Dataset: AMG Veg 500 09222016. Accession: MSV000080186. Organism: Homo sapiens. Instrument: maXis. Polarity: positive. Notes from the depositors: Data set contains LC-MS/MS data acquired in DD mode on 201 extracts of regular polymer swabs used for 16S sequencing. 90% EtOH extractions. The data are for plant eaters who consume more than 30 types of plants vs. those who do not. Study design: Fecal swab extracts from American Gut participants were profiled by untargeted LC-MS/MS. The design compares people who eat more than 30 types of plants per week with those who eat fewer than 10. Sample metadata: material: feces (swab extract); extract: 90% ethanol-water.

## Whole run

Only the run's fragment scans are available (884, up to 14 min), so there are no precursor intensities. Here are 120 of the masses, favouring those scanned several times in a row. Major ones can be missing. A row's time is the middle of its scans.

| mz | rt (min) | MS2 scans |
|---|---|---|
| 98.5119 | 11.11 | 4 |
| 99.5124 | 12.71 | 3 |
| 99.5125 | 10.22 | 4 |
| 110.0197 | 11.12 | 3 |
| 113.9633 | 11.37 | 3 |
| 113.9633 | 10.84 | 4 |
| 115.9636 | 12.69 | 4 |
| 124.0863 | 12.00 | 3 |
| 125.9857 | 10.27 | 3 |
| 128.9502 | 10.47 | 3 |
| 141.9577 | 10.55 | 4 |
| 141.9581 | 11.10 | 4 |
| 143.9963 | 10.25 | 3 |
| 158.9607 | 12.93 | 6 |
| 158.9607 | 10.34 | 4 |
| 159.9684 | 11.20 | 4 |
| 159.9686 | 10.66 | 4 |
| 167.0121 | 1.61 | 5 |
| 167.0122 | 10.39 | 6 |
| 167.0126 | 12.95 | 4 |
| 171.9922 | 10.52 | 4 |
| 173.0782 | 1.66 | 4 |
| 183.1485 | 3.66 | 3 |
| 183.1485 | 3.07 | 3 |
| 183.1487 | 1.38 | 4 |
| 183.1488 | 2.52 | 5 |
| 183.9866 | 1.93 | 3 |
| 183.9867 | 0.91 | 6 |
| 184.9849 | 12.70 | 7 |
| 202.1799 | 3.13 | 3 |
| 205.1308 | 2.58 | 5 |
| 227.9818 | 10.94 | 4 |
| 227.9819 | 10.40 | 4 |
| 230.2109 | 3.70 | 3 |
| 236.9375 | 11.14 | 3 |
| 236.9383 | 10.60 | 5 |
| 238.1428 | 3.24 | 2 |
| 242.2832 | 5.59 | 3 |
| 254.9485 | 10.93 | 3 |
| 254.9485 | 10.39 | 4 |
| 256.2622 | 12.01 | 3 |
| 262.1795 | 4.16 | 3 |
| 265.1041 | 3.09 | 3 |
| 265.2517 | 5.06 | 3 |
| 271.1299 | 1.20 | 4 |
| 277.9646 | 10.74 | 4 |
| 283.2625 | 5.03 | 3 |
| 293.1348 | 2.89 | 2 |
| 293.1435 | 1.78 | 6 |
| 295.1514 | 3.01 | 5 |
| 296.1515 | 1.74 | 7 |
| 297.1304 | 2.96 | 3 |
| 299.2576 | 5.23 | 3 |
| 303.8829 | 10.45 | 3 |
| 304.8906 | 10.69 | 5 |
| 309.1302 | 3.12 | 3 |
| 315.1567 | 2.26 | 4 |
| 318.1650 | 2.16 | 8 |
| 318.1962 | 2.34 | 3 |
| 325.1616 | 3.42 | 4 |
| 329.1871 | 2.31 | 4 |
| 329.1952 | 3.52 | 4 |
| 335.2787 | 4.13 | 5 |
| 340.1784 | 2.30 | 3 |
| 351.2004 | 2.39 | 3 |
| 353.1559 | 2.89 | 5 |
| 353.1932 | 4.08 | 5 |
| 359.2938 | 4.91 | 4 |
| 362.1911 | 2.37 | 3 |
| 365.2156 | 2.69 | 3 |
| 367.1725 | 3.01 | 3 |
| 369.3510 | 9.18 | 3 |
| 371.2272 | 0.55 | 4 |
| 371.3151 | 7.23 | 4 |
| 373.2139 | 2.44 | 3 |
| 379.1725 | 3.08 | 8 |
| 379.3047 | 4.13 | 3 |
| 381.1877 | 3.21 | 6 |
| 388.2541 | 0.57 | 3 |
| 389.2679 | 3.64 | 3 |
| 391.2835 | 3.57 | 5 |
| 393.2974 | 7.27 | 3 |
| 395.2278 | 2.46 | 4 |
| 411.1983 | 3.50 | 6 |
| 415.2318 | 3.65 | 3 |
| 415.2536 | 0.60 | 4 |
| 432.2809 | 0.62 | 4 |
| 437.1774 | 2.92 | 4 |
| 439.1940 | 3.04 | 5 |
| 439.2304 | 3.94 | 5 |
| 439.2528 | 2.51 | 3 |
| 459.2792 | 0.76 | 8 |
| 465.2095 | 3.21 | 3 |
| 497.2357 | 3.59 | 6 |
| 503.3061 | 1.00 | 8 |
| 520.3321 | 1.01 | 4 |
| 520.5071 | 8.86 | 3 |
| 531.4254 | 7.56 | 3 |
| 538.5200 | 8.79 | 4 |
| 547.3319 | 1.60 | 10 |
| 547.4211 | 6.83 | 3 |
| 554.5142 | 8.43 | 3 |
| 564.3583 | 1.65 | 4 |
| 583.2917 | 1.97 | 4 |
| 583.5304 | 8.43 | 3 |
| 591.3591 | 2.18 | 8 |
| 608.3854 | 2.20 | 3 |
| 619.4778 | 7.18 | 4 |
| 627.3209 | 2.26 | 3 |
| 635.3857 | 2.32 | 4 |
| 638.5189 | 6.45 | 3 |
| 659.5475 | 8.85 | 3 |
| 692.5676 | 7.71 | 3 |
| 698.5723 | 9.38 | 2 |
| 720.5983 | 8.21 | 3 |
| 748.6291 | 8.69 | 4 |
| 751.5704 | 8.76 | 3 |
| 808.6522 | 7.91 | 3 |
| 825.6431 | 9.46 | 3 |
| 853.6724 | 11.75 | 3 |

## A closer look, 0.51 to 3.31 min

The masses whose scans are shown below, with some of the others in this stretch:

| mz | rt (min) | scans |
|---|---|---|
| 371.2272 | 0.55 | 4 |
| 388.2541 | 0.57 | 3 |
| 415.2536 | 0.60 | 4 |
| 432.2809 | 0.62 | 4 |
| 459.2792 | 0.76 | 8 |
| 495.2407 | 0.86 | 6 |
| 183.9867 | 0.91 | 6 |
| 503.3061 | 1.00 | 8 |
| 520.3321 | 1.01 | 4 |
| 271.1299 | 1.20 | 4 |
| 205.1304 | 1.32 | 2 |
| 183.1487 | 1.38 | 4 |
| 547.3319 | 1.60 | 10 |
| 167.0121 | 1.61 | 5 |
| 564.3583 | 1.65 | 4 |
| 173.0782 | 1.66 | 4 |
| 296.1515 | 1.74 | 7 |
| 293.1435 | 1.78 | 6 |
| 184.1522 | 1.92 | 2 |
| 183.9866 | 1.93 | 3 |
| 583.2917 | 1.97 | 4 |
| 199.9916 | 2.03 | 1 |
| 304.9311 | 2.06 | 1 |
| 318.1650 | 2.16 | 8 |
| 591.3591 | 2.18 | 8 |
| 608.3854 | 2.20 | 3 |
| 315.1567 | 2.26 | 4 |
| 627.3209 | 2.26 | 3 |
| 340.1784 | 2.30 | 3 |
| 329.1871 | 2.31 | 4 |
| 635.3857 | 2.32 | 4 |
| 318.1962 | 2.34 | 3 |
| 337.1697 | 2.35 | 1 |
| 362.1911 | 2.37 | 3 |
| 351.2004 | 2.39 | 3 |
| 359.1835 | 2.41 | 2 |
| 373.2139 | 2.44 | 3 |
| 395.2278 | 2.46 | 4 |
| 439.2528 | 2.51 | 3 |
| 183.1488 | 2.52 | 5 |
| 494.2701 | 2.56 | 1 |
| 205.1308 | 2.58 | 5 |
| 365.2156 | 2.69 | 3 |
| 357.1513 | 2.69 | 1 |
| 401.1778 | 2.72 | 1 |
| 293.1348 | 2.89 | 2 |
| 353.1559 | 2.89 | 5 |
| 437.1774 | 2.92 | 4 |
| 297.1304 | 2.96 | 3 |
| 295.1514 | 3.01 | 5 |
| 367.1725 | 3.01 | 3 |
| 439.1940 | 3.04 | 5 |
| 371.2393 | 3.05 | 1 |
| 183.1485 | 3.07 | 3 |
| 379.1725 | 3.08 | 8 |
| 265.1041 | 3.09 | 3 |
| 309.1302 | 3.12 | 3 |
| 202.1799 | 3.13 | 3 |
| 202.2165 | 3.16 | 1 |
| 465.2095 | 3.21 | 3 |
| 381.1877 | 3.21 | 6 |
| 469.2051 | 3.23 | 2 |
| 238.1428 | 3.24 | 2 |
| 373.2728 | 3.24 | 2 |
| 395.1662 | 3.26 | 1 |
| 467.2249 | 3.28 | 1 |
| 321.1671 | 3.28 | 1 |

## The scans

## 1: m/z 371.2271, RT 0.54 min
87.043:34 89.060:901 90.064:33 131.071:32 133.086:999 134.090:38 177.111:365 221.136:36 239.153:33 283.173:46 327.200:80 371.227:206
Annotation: Ion formula C16H35O9+; adduct and structure open. (p = 0.99). Likely class: Organooxygen compounds.
Peak formulas, by exact mass:
- 371.227 C16H35O9+ precursor
- 327.200 C14H31O8+ (loss of C2H4O)
- 283.173 C12H27O7+ (loss of C4H8O2)
- 177.111 C8H17O4+
- 133.086 C6H13O3+
- 89.060 C4H9O2+

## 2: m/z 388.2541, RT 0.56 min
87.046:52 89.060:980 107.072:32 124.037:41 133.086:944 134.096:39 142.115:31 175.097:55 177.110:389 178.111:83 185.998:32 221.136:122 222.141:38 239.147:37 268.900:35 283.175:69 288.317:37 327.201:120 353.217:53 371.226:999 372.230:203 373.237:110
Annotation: [M+NH4]+ of C16H34O9, probably Octaethylene glycol, OCCOCCOCCOCCOCCOCCOCCOCCO. (p = 0.89). Likely class: Organooxygen compounds.
Peak formulas, by exact mass:
- 371.226 C16H35O9+ (loss of NH3)
- 353.217 C16H33O8+ (loss of H2O + NH3)
- 327.201 C14H31O8+ from *OCCOCCOCCOCCOCCOCCOCCO
- 283.175 C12H27O7+ from *OCCOCCOCCOCCOCCOCCO
- 175.097 C8H15O4+
- 133.086 C6H13O3+ from *CCOCCOCCO
- 89.060 C4H9O2+ from *CCOCCO
Chance of each structure for C16H34O9 [M+NH4]+:
- Octaethylene glycol, OCCOCCOCCOCCOCCOCCOCCOCCO: 0.89
- something else: 0.11

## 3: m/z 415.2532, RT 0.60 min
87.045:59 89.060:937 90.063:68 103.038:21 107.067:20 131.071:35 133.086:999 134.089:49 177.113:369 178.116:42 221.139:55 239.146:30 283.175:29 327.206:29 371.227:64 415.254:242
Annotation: Ion formula C18H39O10+; adduct and structure open. (p = 0.99).
Peak formulas, by exact mass:
- 415.254 C18H39O10+ precursor
- 371.227 C16H35O9+ (loss of C2H4O)
- 221.139 C10H21O5+
- 177.113 C8H17O4+
- 133.086 C6H13O3+
- 89.060 C4H9O2+

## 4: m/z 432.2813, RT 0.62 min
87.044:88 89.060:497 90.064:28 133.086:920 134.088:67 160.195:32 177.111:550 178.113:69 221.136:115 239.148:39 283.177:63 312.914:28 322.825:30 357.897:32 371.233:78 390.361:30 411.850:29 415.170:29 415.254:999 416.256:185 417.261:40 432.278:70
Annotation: [M+NH4]+ of C18H38O10, probably Nonaethylene glycol, OCCOCCOCCOCCOCCOCCOCCOCCOCCO. (p = 0.85). Likely class: Organooxygen compounds.
Peak formulas, by exact mass:
- 432.278 C18H42NO10+ precursor
- 415.254 C18H39O10+ (loss of NH3)
- 177.111 C8H17O4+ from *CCOCCOCCOCCO
- 133.086 C6H13O3+ from *CCOCCOCCO
- 89.060 C4H9O2+ from *CCOCCO
- 87.044 C4H7O2+
Chance of each structure for C18H38O10 [M+NH4]+:
- Nonaethylene glycol, OCCOCCOCCOCCOCCOCCOCCOCCOCCO: 0.85
- something else: 0.15

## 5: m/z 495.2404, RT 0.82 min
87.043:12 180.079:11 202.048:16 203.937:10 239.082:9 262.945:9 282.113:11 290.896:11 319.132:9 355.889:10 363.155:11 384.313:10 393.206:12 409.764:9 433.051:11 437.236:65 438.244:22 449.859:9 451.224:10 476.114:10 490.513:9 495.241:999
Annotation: Tentative composition C20H40NaO12+.

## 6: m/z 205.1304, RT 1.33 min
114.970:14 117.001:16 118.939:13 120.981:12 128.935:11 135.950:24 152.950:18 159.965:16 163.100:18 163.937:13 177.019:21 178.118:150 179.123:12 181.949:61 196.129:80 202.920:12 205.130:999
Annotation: Tentative composition C10H18N2NaO+. A better scan would help confirm this.

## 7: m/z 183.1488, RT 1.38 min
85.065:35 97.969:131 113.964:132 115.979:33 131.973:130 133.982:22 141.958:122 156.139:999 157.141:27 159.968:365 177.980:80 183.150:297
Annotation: C10H19N2O+; most likely C10H18N2O as [M+H]+. No structure assigned. (p = 0.92).
Peak formulas, by exact mass:
- 183.150 C10H19N2O+ precursor
- 156.139 C9H18NO+ (loss of HCN)

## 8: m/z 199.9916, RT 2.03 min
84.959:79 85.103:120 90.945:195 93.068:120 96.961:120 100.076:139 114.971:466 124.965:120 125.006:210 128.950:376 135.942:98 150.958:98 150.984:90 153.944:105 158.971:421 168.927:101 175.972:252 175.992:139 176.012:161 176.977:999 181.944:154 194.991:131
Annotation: Reads as inorganic or metal-containing ion. (p = 0.65)

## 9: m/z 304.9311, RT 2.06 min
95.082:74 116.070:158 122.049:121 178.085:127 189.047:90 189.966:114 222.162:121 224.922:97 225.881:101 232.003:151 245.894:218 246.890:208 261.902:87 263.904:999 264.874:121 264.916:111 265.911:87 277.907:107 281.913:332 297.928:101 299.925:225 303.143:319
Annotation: Reads as inorganic or metal-containing ion. (p = 0.65)

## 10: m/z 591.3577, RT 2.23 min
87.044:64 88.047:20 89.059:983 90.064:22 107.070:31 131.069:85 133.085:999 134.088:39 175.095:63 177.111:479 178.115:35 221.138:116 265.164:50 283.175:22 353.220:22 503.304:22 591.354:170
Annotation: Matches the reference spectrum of HO-PEG13-OH. Formula C26H54O14, ion [M+H]+, structure OCCOCCOCCOCCOCCOCCOCCOCCOCCOCCOCCOCCOCCO.
Peak formulas, by exact mass:
- 591.354 C26H55O14+ precursor
- 265.164 C12H25O6+ from *CCOCCOCCOCCOCCOCCO
- 221.138 C10H21O5+ from *CCOCCOCCOCCOCCO
- 177.111 C8H17O4+ from *CCOCCOCCOCCO
- 175.095 C8H15O4+
- 133.085 C6H13O3+ from *CCOCCOCCO
- 131.069 C6H11O3+
- 89.059 C4H9O2+ from *CCOCCO
- 87.044 C4H7O2+

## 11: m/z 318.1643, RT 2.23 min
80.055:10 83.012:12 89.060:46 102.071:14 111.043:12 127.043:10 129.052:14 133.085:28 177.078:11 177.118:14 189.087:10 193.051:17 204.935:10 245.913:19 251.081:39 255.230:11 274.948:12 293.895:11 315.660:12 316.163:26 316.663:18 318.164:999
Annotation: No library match. No confident formula. Small ions: 89.060 C4H9O2+, 83.012 C4H3O2+.

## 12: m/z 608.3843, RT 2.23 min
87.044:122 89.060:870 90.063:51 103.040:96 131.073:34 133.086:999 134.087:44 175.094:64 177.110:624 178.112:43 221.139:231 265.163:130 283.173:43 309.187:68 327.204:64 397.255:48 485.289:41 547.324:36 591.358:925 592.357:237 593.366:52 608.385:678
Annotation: Appears at about the same time as scan 10, and the two masses fit one molecule, C26H54O14, as [M+H]+ there and [M+NH4]+ here. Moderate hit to HO-PEG13-OH, OCCOCCOCCOCCOCCOCCOCCOCCOCCOCCOCCOCCOCCO; C26H54O14 as [M+NH4]+. The formula is firmer than the structure.
Peak formulas, by exact mass:
- 608.385 C26H58NO14+ precursor
- 265.163 C12H25O6+
- 221.139 C10H21O5+
- 133.086 C6H13O3+
- 89.060 C4H9O2+
- 87.044 C4H7O2+

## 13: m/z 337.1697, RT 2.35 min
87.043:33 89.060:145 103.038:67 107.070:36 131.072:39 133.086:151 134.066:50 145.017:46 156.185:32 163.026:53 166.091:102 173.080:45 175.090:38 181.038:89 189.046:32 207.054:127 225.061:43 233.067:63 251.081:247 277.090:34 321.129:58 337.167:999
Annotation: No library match. No confident formula. Small ions: 133.086 C6H13O3+, 107.070 C4H11O3+, 103.038 C4H7O3+, 89.060 C4H9O2+, 87.043 C4H7O2+.

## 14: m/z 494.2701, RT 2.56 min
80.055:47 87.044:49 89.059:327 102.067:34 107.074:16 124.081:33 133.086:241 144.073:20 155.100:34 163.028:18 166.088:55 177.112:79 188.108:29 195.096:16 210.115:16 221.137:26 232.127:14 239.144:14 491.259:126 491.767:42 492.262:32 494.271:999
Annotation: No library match. No confident formula. Small ions: 89.059 C4H9O2+, 87.044 C4H7O2+.

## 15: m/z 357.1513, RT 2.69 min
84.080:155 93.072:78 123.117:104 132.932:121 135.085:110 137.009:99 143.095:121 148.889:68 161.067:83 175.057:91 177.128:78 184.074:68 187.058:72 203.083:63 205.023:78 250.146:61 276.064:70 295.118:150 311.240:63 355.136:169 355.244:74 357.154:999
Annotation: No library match. No confident formula. Small ions: 123.117 C9H15+, 84.080 C5H10N+.

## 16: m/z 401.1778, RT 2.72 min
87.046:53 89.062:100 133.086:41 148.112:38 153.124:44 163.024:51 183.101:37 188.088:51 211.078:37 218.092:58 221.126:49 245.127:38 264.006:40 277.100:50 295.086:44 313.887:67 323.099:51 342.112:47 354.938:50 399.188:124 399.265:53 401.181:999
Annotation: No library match. No confident formula. Small ions: 148.112 C10H14N+, 133.086 C6H13O3+.

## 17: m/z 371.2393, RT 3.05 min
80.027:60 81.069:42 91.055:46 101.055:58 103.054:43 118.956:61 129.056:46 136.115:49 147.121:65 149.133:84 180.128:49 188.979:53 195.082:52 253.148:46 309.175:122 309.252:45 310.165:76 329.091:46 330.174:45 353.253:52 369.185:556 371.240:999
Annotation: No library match. No confident formula. Small ions: 103.054 C8H7+, 91.055 C7H7+.

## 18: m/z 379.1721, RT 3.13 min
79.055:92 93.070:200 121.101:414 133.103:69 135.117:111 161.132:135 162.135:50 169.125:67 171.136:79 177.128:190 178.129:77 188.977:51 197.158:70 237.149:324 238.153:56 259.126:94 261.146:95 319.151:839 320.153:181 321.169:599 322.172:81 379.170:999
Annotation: C18H28NaO7+; most likely C18H28O7 as [M+Na]+. No structure assigned. (p = 0.94). Likely class: Carboxylic acids and derivatives.
Peak formulas, by exact mass:
- 379.170 C18H28NaO7+ precursor
- 321.169 C18H25O5+
- 319.151 C16H24NaO5+ (loss of C2H4O2)
- 261.146 C14H22NaO3+
- 237.149 C14H21O3+
- 161.132 C12H17+
- 135.117 C10H15+
- 121.101 C9H13+
- 93.070 C7H9+

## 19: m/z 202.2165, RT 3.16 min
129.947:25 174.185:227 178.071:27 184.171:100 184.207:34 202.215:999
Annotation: Tentative composition C12H28NO+. This spectrum alone may not be enough to confirm it. (p = 0.81).
Peak formulas, by exact mass:
- 202.215 C12H28NO+ precursor
- 174.185 C10H24NO+ (loss of C2H4)
Chance of each structure for C12H27NO [M+H]+:
- 1-(nonylamino)propan-2-ol, CCCCCCCCCNCC(C)O: 0.24
- something else: 0.76

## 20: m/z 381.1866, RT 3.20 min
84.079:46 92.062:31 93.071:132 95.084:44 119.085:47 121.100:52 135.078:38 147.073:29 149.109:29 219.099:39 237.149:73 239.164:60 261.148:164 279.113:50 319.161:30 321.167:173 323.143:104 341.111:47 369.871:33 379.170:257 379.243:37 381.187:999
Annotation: Ion formula C18H30NaO7+; adduct and structure open. A better scan would help confirm this.

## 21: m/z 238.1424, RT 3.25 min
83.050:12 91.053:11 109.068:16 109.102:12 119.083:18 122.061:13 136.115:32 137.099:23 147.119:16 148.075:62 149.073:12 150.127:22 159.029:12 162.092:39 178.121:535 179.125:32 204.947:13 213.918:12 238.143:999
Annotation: C13H20NO3+; most likely C13H19NO3 as [M+H]+. No structure assigned. (p = 0.83).
Peak formulas, by exact mass:
- 238.143 C13H20NO3+ precursor
- 178.121 C11H16NO+ (loss of C2H4O2)
- 162.092 C10H12NO+ (loss of C3H8O2)
- 150.127 C10H16N+ (loss of C3H4O3)
- 148.075 C9H10NO+ (loss of C4H10O2)

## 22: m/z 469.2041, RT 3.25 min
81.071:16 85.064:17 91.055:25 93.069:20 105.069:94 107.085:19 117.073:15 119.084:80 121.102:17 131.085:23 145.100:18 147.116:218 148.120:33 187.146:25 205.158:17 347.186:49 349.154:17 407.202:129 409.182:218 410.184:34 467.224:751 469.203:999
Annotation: Tentative composition C21H34NaO10+. This ion alone may not settle the call.

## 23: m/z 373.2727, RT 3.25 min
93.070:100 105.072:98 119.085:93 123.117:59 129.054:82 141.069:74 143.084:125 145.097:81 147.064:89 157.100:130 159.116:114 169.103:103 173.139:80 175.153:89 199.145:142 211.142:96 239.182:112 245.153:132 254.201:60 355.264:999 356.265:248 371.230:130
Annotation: Ion formula C24H37O3+; adduct and structure open. (p = 0.94). Likely class: Steroids and steroid derivatives.
Peak formulas, by exact mass:
- 355.264 C24H35O2+ (loss of H2O)
- 245.153 C16H21O2+
- 159.116 C12H15+
- 141.069 C11H9+
- 129.054 C6H9O3+
- 123.117 C9H15+
- 119.085 C9H11+
- 93.070 C7H9+

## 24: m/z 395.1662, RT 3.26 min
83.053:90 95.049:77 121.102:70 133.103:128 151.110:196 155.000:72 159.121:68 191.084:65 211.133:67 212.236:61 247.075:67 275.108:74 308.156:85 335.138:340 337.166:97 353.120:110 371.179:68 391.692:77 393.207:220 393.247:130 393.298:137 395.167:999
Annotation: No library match. No confident formula. Small ions: 121.102 C9H13+.

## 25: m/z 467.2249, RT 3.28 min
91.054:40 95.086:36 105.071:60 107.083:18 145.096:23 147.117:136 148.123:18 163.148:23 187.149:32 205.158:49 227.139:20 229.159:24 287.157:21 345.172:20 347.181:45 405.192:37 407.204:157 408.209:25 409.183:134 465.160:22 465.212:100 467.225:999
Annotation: Tentative composition C22H36NaO9+. (p = 0.79).
Peak formulas, by exact mass:
- 467.225 C22H36NaO9+ precursor
- 407.204 C20H32NaO7+ (loss of C2H4O2)
- 347.181 C18H28NaO5+
- 229.159 C16H21O+
- 227.139 C14H20NaO+
- 205.158 C14H21O+
- 163.148 C12H19+
- 147.117 C11H15+
- 91.054 C7H7+

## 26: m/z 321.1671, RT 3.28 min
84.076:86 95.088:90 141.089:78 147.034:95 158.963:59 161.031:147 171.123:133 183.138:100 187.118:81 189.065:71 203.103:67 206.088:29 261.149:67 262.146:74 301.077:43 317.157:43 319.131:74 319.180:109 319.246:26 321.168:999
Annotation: Tentative composition C16H26NaO5+. A better scan would help confirm this.

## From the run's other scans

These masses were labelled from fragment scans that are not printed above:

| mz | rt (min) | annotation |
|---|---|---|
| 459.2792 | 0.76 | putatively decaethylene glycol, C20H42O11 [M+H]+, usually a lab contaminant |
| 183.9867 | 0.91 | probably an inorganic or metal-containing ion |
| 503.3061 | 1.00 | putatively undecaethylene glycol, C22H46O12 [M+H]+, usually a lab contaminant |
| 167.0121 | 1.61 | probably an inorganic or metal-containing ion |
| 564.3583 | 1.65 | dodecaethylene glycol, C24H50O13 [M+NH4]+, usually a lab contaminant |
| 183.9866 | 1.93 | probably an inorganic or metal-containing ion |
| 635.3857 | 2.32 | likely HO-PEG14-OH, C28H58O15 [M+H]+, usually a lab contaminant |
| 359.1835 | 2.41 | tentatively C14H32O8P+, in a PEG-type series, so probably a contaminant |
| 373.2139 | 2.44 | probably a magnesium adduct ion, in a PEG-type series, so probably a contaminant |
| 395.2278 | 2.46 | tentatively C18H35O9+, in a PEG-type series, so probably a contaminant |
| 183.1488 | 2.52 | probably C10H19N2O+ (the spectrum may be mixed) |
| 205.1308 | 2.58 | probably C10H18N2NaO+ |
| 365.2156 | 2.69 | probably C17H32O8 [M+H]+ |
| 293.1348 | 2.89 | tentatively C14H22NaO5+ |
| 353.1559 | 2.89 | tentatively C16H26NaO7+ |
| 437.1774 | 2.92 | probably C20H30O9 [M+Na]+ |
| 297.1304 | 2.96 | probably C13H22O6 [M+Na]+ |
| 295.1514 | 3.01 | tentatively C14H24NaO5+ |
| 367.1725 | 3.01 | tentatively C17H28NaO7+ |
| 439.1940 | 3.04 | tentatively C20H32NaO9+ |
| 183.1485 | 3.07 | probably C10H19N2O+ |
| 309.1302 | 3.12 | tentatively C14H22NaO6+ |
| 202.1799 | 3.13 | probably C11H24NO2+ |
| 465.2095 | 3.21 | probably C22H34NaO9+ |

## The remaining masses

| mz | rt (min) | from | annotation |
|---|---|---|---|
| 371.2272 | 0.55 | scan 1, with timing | probably [M+H]+ of the molecule that gives 388.2541 (likely Octaethylene glycol), usually a lab contaminant |
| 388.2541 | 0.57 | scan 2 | likely Octaethylene glycol, C16H34O9 [M+NH4]+, usually a lab contaminant |
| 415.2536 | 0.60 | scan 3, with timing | probably [M+H]+ of the molecule that gives 432.2809 (likely Nonaethylene glycol), usually a lab contaminant |
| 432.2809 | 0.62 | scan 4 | likely Nonaethylene glycol, C18H38O10 [M+NH4]+, usually a lab contaminant |
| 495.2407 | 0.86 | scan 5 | tentatively C20H40NaO12+ |
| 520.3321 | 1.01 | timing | probably [M+NH4]+ of the molecule that gives 503.3061 (putatively undecaethylene glycol), usually a lab contaminant |
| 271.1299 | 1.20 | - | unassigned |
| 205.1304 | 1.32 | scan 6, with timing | probably [M+Na]+ of the molecule that gives 183.1487 (C10H18N2O) |
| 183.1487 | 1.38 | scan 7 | probably C10H18N2O [M+H]+ |
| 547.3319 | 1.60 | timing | probably [M+H]+ of the molecule that gives 564.3583 (dodecaethylene glycol), usually a lab contaminant |
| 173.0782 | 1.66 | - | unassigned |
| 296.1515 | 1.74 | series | likely an ethoxylated polymer, one of a series with steps of C2H4O |
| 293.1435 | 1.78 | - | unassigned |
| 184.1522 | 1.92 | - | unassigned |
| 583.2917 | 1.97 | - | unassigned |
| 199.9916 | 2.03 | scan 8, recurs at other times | probably an inorganic or metal-containing ion (perhaps background, or a peak's tail) |
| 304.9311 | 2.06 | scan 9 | probably an inorganic or metal-containing ion |
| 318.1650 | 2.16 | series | likely an ethoxylated polymer, one of a series with steps of C2H4O |
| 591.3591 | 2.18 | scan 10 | putatively HO-PEG13-OH, C26H54O14 [M+H]+, usually a lab contaminant |
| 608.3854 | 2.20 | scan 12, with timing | probably [M+NH4]+ of the molecule that gives 591.3591 (putatively HO-PEG13-OH), usually a lab contaminant |
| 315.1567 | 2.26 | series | likely an ethoxylated polymer, one of a series with steps of C2H4O |
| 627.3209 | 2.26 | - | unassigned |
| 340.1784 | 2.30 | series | likely an ethoxylated polymer, one of a series with steps of C2H4O |
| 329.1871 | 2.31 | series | likely an ethoxylated polymer, one of a series with steps of C2H4O |
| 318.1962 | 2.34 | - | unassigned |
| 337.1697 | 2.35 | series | likely an ethoxylated polymer, one of a series with steps of C2H4O |
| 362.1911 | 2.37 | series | likely an ethoxylated polymer, one of a series with steps of C2H4O |
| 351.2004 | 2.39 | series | likely an ethoxylated polymer, one of a series with steps of C2H4O |
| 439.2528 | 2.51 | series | likely an ethoxylated polymer, one of a series with steps of C2H4O |
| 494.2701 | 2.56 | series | likely an ethoxylated polymer, one of a series with steps of C2H4O |
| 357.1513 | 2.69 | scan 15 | unassigned |
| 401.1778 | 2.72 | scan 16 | unassigned |
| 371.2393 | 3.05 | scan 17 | unassigned |
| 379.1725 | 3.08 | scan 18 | probably C18H28O7 [M+Na]+ |
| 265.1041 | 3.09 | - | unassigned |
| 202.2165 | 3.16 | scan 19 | tentatively C12H28NO+ |
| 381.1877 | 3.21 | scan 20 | probably C18H30NaO7+ |
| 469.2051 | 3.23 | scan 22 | tentatively C21H34NaO10+ |
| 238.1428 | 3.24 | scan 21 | probably C13H19NO3 [M+H]+ |
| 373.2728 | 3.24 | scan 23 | C24H37O3+ |
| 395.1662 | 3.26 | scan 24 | unassigned |
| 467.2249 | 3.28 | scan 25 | tentatively C22H36NaO9+ |
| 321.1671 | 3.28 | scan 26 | tentatively C16H26NaO5+ |

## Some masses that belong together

- At 0.57 min, 2 masses probably come from one molecule, likely Octaethylene glycol (C16H34O9), usually a lab contaminant: 388.2541 [M+NH4]+ and 371.2272 [M+H]+.
- At 0.62 min, 2 masses probably come from one molecule, likely Nonaethylene glycol (C18H38O10), usually a lab contaminant: 432.2809 [M+NH4]+ and 415.2536 [M+H]+.
- At 1.00 min, 2 masses probably come from one molecule, putatively undecaethylene glycol (C22H46O12), usually a lab contaminant: 503.3061 [M+H]+ and 520.3321 [M+NH4]+.
- At 1.38 min, 2 masses probably come from one molecule, C10H18N2O: 183.1487 [M+H]+ and 205.1304 [M+Na]+.
- At 1.65 min, 2 masses probably come from one molecule, dodecaethylene glycol (C24H50O13), usually a lab contaminant: 564.3583 [M+NH4]+ and 547.3319 [M+H]+.
- At 2.18 min, 2 masses probably come from one molecule, putatively HO-PEG13-OH (C26H54O14), usually a lab contaminant: 591.3591 [M+H]+ and 608.3854 [M+NH4]+.